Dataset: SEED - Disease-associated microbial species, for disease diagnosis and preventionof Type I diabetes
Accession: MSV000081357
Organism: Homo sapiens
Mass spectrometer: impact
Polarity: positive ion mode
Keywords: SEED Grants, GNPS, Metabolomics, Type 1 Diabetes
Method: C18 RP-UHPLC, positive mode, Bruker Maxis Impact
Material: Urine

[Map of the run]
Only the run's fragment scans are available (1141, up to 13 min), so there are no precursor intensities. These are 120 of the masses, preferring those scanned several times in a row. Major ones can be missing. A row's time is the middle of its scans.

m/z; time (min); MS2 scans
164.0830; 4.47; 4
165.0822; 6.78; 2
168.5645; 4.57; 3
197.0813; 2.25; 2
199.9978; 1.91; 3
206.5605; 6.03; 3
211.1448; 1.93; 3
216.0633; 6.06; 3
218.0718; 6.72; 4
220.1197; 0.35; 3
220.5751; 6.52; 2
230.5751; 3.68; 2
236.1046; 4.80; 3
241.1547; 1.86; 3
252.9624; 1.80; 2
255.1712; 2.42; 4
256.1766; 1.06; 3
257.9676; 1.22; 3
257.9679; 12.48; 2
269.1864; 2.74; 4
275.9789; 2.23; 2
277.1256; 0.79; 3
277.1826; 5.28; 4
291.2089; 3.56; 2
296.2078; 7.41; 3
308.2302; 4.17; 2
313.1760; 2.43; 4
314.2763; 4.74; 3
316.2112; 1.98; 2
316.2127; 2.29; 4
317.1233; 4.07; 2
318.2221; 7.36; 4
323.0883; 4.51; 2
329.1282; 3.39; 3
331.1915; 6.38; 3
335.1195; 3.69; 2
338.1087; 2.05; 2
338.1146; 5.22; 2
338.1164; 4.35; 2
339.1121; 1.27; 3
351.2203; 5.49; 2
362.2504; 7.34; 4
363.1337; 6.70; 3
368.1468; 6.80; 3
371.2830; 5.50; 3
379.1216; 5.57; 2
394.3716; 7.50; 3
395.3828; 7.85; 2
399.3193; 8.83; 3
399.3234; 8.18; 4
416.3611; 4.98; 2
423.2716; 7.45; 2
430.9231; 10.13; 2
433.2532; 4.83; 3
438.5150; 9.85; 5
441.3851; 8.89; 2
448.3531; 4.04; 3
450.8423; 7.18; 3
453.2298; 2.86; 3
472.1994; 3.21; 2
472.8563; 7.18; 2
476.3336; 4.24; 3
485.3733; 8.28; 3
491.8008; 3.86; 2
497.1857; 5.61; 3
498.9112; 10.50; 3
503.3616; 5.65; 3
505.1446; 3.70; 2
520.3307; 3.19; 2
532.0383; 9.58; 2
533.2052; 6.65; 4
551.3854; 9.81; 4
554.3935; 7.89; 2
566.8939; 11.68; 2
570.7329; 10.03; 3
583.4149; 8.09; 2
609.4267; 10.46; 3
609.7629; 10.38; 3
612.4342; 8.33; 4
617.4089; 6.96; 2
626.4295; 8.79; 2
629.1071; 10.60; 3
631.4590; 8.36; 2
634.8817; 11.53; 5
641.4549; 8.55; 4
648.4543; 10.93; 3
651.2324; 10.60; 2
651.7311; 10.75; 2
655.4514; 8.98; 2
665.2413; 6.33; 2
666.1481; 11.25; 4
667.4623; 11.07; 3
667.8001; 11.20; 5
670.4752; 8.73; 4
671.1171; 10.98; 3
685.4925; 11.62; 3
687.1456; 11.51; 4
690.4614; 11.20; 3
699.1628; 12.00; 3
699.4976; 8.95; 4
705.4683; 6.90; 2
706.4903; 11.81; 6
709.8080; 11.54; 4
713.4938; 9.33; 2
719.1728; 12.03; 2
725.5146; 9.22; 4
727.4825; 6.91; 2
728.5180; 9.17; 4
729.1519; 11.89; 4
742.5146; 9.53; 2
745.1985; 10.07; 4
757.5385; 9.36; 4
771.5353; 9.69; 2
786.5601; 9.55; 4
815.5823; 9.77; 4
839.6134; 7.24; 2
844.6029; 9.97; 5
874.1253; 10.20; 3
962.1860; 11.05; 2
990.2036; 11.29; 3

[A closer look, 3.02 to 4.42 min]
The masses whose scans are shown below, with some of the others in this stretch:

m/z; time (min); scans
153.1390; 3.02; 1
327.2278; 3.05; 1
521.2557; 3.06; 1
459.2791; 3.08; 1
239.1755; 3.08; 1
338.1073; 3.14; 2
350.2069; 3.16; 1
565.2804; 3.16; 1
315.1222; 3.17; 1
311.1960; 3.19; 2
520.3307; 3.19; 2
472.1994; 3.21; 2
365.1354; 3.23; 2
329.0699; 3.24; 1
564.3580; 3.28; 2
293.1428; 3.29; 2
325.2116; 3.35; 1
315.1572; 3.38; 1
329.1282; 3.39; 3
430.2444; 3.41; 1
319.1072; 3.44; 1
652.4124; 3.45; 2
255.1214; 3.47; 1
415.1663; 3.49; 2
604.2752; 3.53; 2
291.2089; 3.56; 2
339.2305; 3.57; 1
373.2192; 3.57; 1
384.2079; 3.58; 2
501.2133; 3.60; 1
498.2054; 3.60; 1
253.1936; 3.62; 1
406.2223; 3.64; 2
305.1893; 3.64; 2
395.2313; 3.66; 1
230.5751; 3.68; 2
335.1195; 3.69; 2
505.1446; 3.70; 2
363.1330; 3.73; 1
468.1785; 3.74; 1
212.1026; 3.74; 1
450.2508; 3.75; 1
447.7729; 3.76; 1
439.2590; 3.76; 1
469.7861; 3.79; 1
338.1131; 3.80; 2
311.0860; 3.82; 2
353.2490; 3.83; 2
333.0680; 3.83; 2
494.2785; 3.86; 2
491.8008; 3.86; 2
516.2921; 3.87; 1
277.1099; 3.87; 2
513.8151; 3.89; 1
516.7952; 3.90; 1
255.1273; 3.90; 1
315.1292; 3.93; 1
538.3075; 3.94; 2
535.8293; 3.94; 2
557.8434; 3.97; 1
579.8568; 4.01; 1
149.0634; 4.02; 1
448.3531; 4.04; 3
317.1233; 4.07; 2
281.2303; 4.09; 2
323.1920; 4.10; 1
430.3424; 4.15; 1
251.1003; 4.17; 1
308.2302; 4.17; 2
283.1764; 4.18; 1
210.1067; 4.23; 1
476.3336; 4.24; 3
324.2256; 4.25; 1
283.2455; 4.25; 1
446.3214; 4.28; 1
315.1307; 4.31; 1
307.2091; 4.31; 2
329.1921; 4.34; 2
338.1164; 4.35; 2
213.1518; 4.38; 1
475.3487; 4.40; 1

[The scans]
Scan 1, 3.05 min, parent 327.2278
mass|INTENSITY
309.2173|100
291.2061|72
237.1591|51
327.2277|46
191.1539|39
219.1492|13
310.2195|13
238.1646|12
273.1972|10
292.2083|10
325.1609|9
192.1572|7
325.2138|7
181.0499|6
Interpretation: Ion C17H31N2O4+, likely [M+H]+ of C17H30N2O4; structure open. Estimated probability 0.87.
Peak assignments: 191.1539: C12H19N2+; 237.1591: C13H21N2O2+; 273.1972: C17H25N2O+; 291.2061: C17H27N2O2+; 309.2173: C17H29N2O3+; 327.2277: C17H31N2O4+ precursor

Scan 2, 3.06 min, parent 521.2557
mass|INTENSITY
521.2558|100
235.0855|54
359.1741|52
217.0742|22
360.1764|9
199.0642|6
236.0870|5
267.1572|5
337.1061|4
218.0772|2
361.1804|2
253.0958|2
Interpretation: Tentative composition C22H42NaO12+. Another ion of the same compound would help confirm this. Some main peaks are unassigned, so the spectrum may be mixed.

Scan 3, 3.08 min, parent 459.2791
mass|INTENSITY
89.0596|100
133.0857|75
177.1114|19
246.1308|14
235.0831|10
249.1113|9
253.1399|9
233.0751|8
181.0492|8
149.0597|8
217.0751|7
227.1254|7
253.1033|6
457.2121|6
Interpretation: Likely decaethylene glycol, OCCOCCOCCOCCOCCOCCOCCOCCOCCOCCO (C20H42O11, [M+H]+). Estimated probability 0.81.
Candidates for C20H42O11 [M+H]+, with the chance of each: decaethylene glycol, OCCOCCOCCOCCOCCOCCOCCOCCOCCOCCO: 0.81; not listed: 0.19
Peak assignments: 89.0596: C4H9O2+ (piece *CCOCCO); 133.0857: C6H13O3+ (piece *CCOCCOCCO); 149.0597: C9H9O2+; 177.1114: C8H17O4+ (piece *CCOCCOCCOCCO); 181.0492: C9H9O4+; 227.1254: C12H19O4+; 235.0831: C9H15O7+; 249.1113: C14H17O4+

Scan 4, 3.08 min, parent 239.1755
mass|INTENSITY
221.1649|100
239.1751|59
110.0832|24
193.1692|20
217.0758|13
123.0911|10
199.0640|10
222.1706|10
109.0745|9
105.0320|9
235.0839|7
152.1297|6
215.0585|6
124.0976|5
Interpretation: Ion C13H23N2O2+, likely [M+H]+ of C13H22N2O2; structure open. Estimated probability 0.92.
Peak assignments: 105.0320: C7H5O+; 109.0745: C6H9N2+; 123.0911: C7H11N2+; 193.1692: C12H21N2+; 221.1649: C13H21N2O+; 239.1751: C13H23N2O2+ precursor

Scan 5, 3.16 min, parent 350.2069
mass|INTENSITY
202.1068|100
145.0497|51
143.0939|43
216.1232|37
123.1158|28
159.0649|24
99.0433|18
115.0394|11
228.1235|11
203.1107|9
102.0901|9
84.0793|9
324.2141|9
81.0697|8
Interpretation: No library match. Formula candidates: C18H28N3O4+, score 0.18. By mass alone: 84.0793 C5H10N+.

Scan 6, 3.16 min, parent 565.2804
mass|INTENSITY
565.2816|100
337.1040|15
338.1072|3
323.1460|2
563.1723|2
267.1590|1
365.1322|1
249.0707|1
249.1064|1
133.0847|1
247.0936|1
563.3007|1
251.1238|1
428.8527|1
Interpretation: Ion formula C24H46NaO13+; adduct and structure open. Another ion of the same compound would help confirm this.

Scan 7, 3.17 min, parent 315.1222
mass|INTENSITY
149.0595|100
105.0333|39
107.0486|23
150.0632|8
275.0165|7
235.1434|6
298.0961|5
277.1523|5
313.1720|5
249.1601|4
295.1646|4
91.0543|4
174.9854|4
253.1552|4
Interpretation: Tentatively Diethylene glycol dibenzoate, O=C(OCCOCCOC(=O)c1ccccc1)c1ccccc1 (C18H18O5, [M+H]+). Estimated probability 0.66. Likely class: Benzene and substituted derivatives.
Candidates for C18H18O5 [M+H]+, with the chance of each: Diethylene glycol dibenzoate, O=C(OCCOCCOC(=O)c1ccccc1)c1ccccc1: 0.66; not listed: 0.34
Peak assignments: 105.0333: C7H5O+; 107.0486: C7H7O+; 149.0595: C9H9O2+

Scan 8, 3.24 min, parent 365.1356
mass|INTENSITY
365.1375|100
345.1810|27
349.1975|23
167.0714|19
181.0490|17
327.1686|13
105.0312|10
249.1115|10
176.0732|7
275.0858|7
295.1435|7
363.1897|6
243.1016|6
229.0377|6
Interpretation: Tentative composition C20H22NaO5+. This scan alone may not settle the call.

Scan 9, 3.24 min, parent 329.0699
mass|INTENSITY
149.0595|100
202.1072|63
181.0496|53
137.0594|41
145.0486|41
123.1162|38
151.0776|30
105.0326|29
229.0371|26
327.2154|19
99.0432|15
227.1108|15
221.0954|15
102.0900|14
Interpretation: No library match. No formula scored well.

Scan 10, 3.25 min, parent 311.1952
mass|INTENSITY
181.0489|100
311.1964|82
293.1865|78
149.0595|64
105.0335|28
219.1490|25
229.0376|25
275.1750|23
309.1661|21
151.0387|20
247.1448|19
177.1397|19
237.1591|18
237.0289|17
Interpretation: Tentative composition C16H27N2O4+. This scan alone may not settle the call. Estimated probability 0.72.
Peak assignments: 105.0335: C7H5O+; 149.0595: C9H9O2+; 151.0387: C8H7O3+; 177.1397: C11H17N2+; 181.0489: C9H9O4+; 219.1490: C13H19N2O+; 237.1591: C13H21N2O2+; 247.1448: C14H19N2O2+; 275.1750: C16H23N2O2+; 293.1865: C16H25N2O3+; 311.1964: C16H27N2O4+ precursor

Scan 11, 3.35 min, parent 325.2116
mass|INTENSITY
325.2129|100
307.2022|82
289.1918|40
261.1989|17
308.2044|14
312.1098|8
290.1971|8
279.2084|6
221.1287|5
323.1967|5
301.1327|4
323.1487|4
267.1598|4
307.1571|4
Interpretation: Ion C17H29N2O4+, likely [M+H]+ of C17H28N2O4; structure open. Estimated probability 0.92.
Peak assignments: 221.1287: C12H17N2O2+; 261.1989: C16H25N2O+; 267.1598: C15H23O4+; 279.2084: C16H27N2O2+; 289.1918: C17H25N2O2+; 307.2022: C17H27N2O3+; 325.2129: C17H29N2O4+ precursor

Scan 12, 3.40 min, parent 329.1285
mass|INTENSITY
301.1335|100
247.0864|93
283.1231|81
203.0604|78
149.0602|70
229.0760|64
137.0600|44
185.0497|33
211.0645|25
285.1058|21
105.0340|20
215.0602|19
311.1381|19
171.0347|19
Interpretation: Reads as metal adduct ion. This scan alone may not settle the call. Estimated probability 0.65.

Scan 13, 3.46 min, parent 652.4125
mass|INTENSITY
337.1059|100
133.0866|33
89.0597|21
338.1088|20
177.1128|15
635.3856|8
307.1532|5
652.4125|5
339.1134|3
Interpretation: Ion formula C28H62NO15+; adduct and structure open.

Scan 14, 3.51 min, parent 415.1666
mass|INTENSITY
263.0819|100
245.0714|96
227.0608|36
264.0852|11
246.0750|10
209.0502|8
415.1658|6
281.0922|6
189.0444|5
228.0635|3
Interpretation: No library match. Formula candidates: C22H27N2O4S+, score 0.09.

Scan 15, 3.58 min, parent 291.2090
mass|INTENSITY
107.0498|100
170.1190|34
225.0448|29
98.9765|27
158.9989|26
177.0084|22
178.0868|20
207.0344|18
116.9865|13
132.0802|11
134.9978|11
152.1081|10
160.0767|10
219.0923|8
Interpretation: Tentative composition C17H27N2O2+. This scan alone may not settle the call. Estimated probability 0.77.
Peak assignments: 107.0498: C7H7O+; 132.0802: C9H10N+; 152.1081: C9H14NO+; 160.0767: C10H10NO+; 170.1190: C9H16NO2+; 178.0868: C10H12NO2+

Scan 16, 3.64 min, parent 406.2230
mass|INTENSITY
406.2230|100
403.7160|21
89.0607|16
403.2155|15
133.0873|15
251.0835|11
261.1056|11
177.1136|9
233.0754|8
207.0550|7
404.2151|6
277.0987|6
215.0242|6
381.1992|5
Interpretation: Tentative composition C22H32NO6+. Another ion of the same compound would help confirm this.

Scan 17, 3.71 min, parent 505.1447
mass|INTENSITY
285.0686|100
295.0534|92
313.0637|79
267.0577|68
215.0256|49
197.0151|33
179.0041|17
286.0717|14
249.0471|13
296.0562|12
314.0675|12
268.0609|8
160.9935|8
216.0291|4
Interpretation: Probably not a sample metabolite as such: iron adduct ion, FeC17H34N2O10Na+. Estimated probability 0.68.

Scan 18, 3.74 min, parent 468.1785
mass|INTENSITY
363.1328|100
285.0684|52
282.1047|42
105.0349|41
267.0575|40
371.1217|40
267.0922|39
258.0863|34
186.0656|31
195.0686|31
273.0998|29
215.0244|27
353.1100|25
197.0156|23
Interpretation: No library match. No formula scored well.

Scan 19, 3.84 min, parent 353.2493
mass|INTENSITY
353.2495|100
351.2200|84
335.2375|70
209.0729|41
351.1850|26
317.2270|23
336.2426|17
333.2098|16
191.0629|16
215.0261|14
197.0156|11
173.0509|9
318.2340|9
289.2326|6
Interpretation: Tentative composition C24H33O2+. The call may need more than this one scan.

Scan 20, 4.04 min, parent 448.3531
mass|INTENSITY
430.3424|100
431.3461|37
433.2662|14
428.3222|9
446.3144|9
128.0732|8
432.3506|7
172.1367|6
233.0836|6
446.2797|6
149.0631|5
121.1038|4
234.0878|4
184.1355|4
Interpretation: Tentative composition C26H46N3O3+. Estimated probability 0.77.
Peak assignments: 184.1355: C10H18NO2+; 430.3424: C26H44N3O2+

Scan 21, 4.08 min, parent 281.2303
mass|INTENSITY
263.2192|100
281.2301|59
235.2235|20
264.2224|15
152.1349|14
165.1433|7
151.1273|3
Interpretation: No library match. No formula scored well. Precursor loses H2O to 263.2192, CH2O2 to 235.2235.

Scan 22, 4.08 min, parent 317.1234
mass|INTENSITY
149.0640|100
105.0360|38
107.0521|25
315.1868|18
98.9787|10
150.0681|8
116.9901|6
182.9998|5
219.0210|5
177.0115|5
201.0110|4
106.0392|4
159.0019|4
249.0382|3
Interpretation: Tentative composition C14H21O8+. The call may need more than this one scan. Some main peaks are unassigned, so the spectrum may be mixed.

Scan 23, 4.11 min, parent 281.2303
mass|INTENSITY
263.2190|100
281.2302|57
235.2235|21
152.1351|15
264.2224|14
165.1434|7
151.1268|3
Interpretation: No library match. No formula scored well. Precursor loses H2O to 263.2190, CH2O2 to 235.2235.

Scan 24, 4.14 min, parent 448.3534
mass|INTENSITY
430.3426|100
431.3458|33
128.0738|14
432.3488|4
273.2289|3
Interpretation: Tentative composition C26H46N3O3+. This scan alone may not settle the call. Estimated probability 0.75.
Peak assignments: 430.3426: C26H44N3O2+

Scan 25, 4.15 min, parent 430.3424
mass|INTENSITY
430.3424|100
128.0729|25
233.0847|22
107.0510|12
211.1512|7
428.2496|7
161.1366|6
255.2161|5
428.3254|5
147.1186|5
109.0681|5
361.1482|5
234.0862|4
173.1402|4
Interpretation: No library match. No formula scored well.

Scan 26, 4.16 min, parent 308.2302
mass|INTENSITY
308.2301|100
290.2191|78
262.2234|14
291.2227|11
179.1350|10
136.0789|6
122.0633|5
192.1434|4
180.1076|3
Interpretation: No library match. No formula scored well. Precursor loses H2O to 290.2191, CH2O2 to 262.2234.

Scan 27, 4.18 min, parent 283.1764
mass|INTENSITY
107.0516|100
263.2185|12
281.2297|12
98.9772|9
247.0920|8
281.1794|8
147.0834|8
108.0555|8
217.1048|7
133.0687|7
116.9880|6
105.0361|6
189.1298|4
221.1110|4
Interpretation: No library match. Formula candidates: C16H27O2S+, score 0.09.

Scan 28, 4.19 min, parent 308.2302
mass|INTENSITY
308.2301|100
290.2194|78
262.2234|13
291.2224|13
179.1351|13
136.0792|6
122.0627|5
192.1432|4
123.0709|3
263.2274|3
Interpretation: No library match. No formula scored well. Precursor loses H2O to 290.2194, CH2O2 to 262.2234.

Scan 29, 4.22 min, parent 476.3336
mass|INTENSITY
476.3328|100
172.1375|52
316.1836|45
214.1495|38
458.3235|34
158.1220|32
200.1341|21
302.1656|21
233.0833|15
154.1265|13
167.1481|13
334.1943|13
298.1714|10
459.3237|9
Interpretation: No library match. Formula candidates: C28H47NO3P+, score 0.82. Top candidate: [M+H]+ of C28H46NO3P. Precursor loses H2O to 458.3235.

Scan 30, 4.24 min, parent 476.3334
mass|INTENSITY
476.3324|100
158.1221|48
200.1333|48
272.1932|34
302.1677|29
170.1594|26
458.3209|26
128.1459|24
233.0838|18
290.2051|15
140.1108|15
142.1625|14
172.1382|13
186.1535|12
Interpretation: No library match. Formula candidates: C28H47NO3P+, score 0.80. Top candidate: [M+H]+ of C28H46NO3P. Precursor loses H2O to 458.3209.

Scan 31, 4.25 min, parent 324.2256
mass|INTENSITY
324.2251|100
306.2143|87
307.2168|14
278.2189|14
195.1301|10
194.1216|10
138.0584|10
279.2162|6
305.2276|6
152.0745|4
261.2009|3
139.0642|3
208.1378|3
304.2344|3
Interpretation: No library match. Formula candidates: C17H30N3O3+, score 0.28. Precursor loses H2O to 306.2143, CH2O2 to 278.2189.

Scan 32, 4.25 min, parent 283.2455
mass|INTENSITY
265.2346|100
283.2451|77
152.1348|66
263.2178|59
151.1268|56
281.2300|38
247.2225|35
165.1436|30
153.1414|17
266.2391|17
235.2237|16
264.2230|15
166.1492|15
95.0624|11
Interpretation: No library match. No formula scored well. Precursor loses H2O to 265.2346, 2 H2O to 247.2225.

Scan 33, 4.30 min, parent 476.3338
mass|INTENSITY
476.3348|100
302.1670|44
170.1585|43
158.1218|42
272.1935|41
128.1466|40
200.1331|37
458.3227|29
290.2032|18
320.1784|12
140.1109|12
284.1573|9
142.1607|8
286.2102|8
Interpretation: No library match. No formula scored well. Precursor loses H2O to 458.3227. By mass alone: 142.1607 C9H20N+.

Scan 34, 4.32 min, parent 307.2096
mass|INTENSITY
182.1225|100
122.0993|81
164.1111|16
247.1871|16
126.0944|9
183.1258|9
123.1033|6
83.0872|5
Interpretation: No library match. No formula scored well. Precursor loses C2H4O2 to 247.1871. By mass alone: 83.0872 C6H11+.

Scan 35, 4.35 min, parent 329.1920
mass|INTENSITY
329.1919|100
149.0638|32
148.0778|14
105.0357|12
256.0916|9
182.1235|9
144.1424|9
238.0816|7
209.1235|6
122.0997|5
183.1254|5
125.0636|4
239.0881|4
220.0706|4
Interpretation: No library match. No formula scored well.

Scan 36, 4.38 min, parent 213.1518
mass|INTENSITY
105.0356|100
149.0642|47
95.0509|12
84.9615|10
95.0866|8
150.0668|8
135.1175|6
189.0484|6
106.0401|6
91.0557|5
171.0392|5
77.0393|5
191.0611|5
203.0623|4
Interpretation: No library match. No formula scored well. By mass alone: 135.1175 C10H15+, 95.0866 C7H11+, 95.0509 C6H7O+.

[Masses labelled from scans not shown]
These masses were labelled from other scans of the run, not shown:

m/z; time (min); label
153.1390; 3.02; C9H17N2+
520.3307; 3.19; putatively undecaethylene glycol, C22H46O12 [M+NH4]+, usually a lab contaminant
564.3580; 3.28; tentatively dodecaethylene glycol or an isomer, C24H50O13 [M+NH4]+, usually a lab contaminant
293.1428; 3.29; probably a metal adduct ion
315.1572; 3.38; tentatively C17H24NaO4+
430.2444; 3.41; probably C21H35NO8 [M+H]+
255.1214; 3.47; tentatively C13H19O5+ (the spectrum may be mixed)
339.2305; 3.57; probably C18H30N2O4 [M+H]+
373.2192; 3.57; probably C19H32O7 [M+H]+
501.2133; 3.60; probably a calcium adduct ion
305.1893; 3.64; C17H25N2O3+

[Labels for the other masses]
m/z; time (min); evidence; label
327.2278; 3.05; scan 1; probably C17H30N2O4 [M+H]+
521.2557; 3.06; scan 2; tentatively C22H42NaO12+ (the spectrum may be mixed)
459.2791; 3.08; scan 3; likely decaethylene glycol, C20H42O11 [M+H]+, usually a lab contaminant
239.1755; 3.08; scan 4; probably C13H22N2O2 [M+H]+
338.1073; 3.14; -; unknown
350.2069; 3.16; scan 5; unknown
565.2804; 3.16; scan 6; probably C24H46NaO13+
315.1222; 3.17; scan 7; tentatively Diethylene glycol dibenzoate, C18H18O5 [M+H]+, usually a lab contaminant
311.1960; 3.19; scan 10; tentatively C16H27N2O4+
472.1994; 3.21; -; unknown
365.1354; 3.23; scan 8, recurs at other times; tentatively C20H22NaO5+ (perhaps background, or a peak's tail)
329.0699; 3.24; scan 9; unknown
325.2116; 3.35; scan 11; probably C17H28N2O4 [M+H]+
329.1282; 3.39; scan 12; probably a metal adduct ion
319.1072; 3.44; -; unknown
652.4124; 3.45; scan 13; probably C28H62NO15+
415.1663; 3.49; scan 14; unknown
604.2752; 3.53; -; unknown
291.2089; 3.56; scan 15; tentatively C17H27N2O2+
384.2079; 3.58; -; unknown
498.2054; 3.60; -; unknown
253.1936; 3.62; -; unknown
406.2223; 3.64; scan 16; tentatively C22H32NO6+
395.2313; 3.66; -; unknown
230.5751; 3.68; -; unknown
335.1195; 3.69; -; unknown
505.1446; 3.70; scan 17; probably an iron adduct ion
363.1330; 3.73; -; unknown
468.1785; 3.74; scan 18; unknown
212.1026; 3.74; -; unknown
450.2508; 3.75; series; probably an ethoxylated polymer, one of a series with steps of C2H4O
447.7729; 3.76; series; probably an ethoxylated polymer, one of a series with steps of C2H4O
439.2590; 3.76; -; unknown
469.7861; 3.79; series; probably an ethoxylated polymer, one of a series with steps of C2H4O
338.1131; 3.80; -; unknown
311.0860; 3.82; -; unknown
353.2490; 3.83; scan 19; tentatively C24H33O2+
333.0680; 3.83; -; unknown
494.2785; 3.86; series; probably an ethoxylated polymer, one of a series with steps of C2H4O
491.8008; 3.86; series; probably an ethoxylated polymer, one of a series with steps of C2H4O
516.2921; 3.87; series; probably an ethoxylated polymer, one of a series with steps of C2H4O
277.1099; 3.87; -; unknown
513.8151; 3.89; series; probably an ethoxylated polymer, one of a series with steps of C2H4O
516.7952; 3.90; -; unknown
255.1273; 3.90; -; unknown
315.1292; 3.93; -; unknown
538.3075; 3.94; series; probably an ethoxylated polymer, one of a series with steps of C2H4O
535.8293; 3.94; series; probably an ethoxylated polymer, one of a series with steps of C2H4O
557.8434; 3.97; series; probably an ethoxylated polymer, one of a series with steps of C2H4O
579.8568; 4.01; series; probably an ethoxylated polymer, one of a series with steps of C2H4O
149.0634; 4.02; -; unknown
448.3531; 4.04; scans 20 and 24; tentatively C26H46N3O3+
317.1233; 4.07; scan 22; tentatively C14H21O8+ (the spectrum may be mixed)
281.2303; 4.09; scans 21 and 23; unknown
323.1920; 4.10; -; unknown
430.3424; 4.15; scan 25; unknown
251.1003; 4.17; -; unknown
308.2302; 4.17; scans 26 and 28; unknown
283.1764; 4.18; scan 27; unknown
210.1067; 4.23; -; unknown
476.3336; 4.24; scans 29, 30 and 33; unknown
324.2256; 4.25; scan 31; unknown
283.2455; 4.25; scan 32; unknown
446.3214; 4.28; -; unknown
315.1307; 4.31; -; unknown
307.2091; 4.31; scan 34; unknown
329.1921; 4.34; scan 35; unknown
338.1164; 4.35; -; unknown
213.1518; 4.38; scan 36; unknown
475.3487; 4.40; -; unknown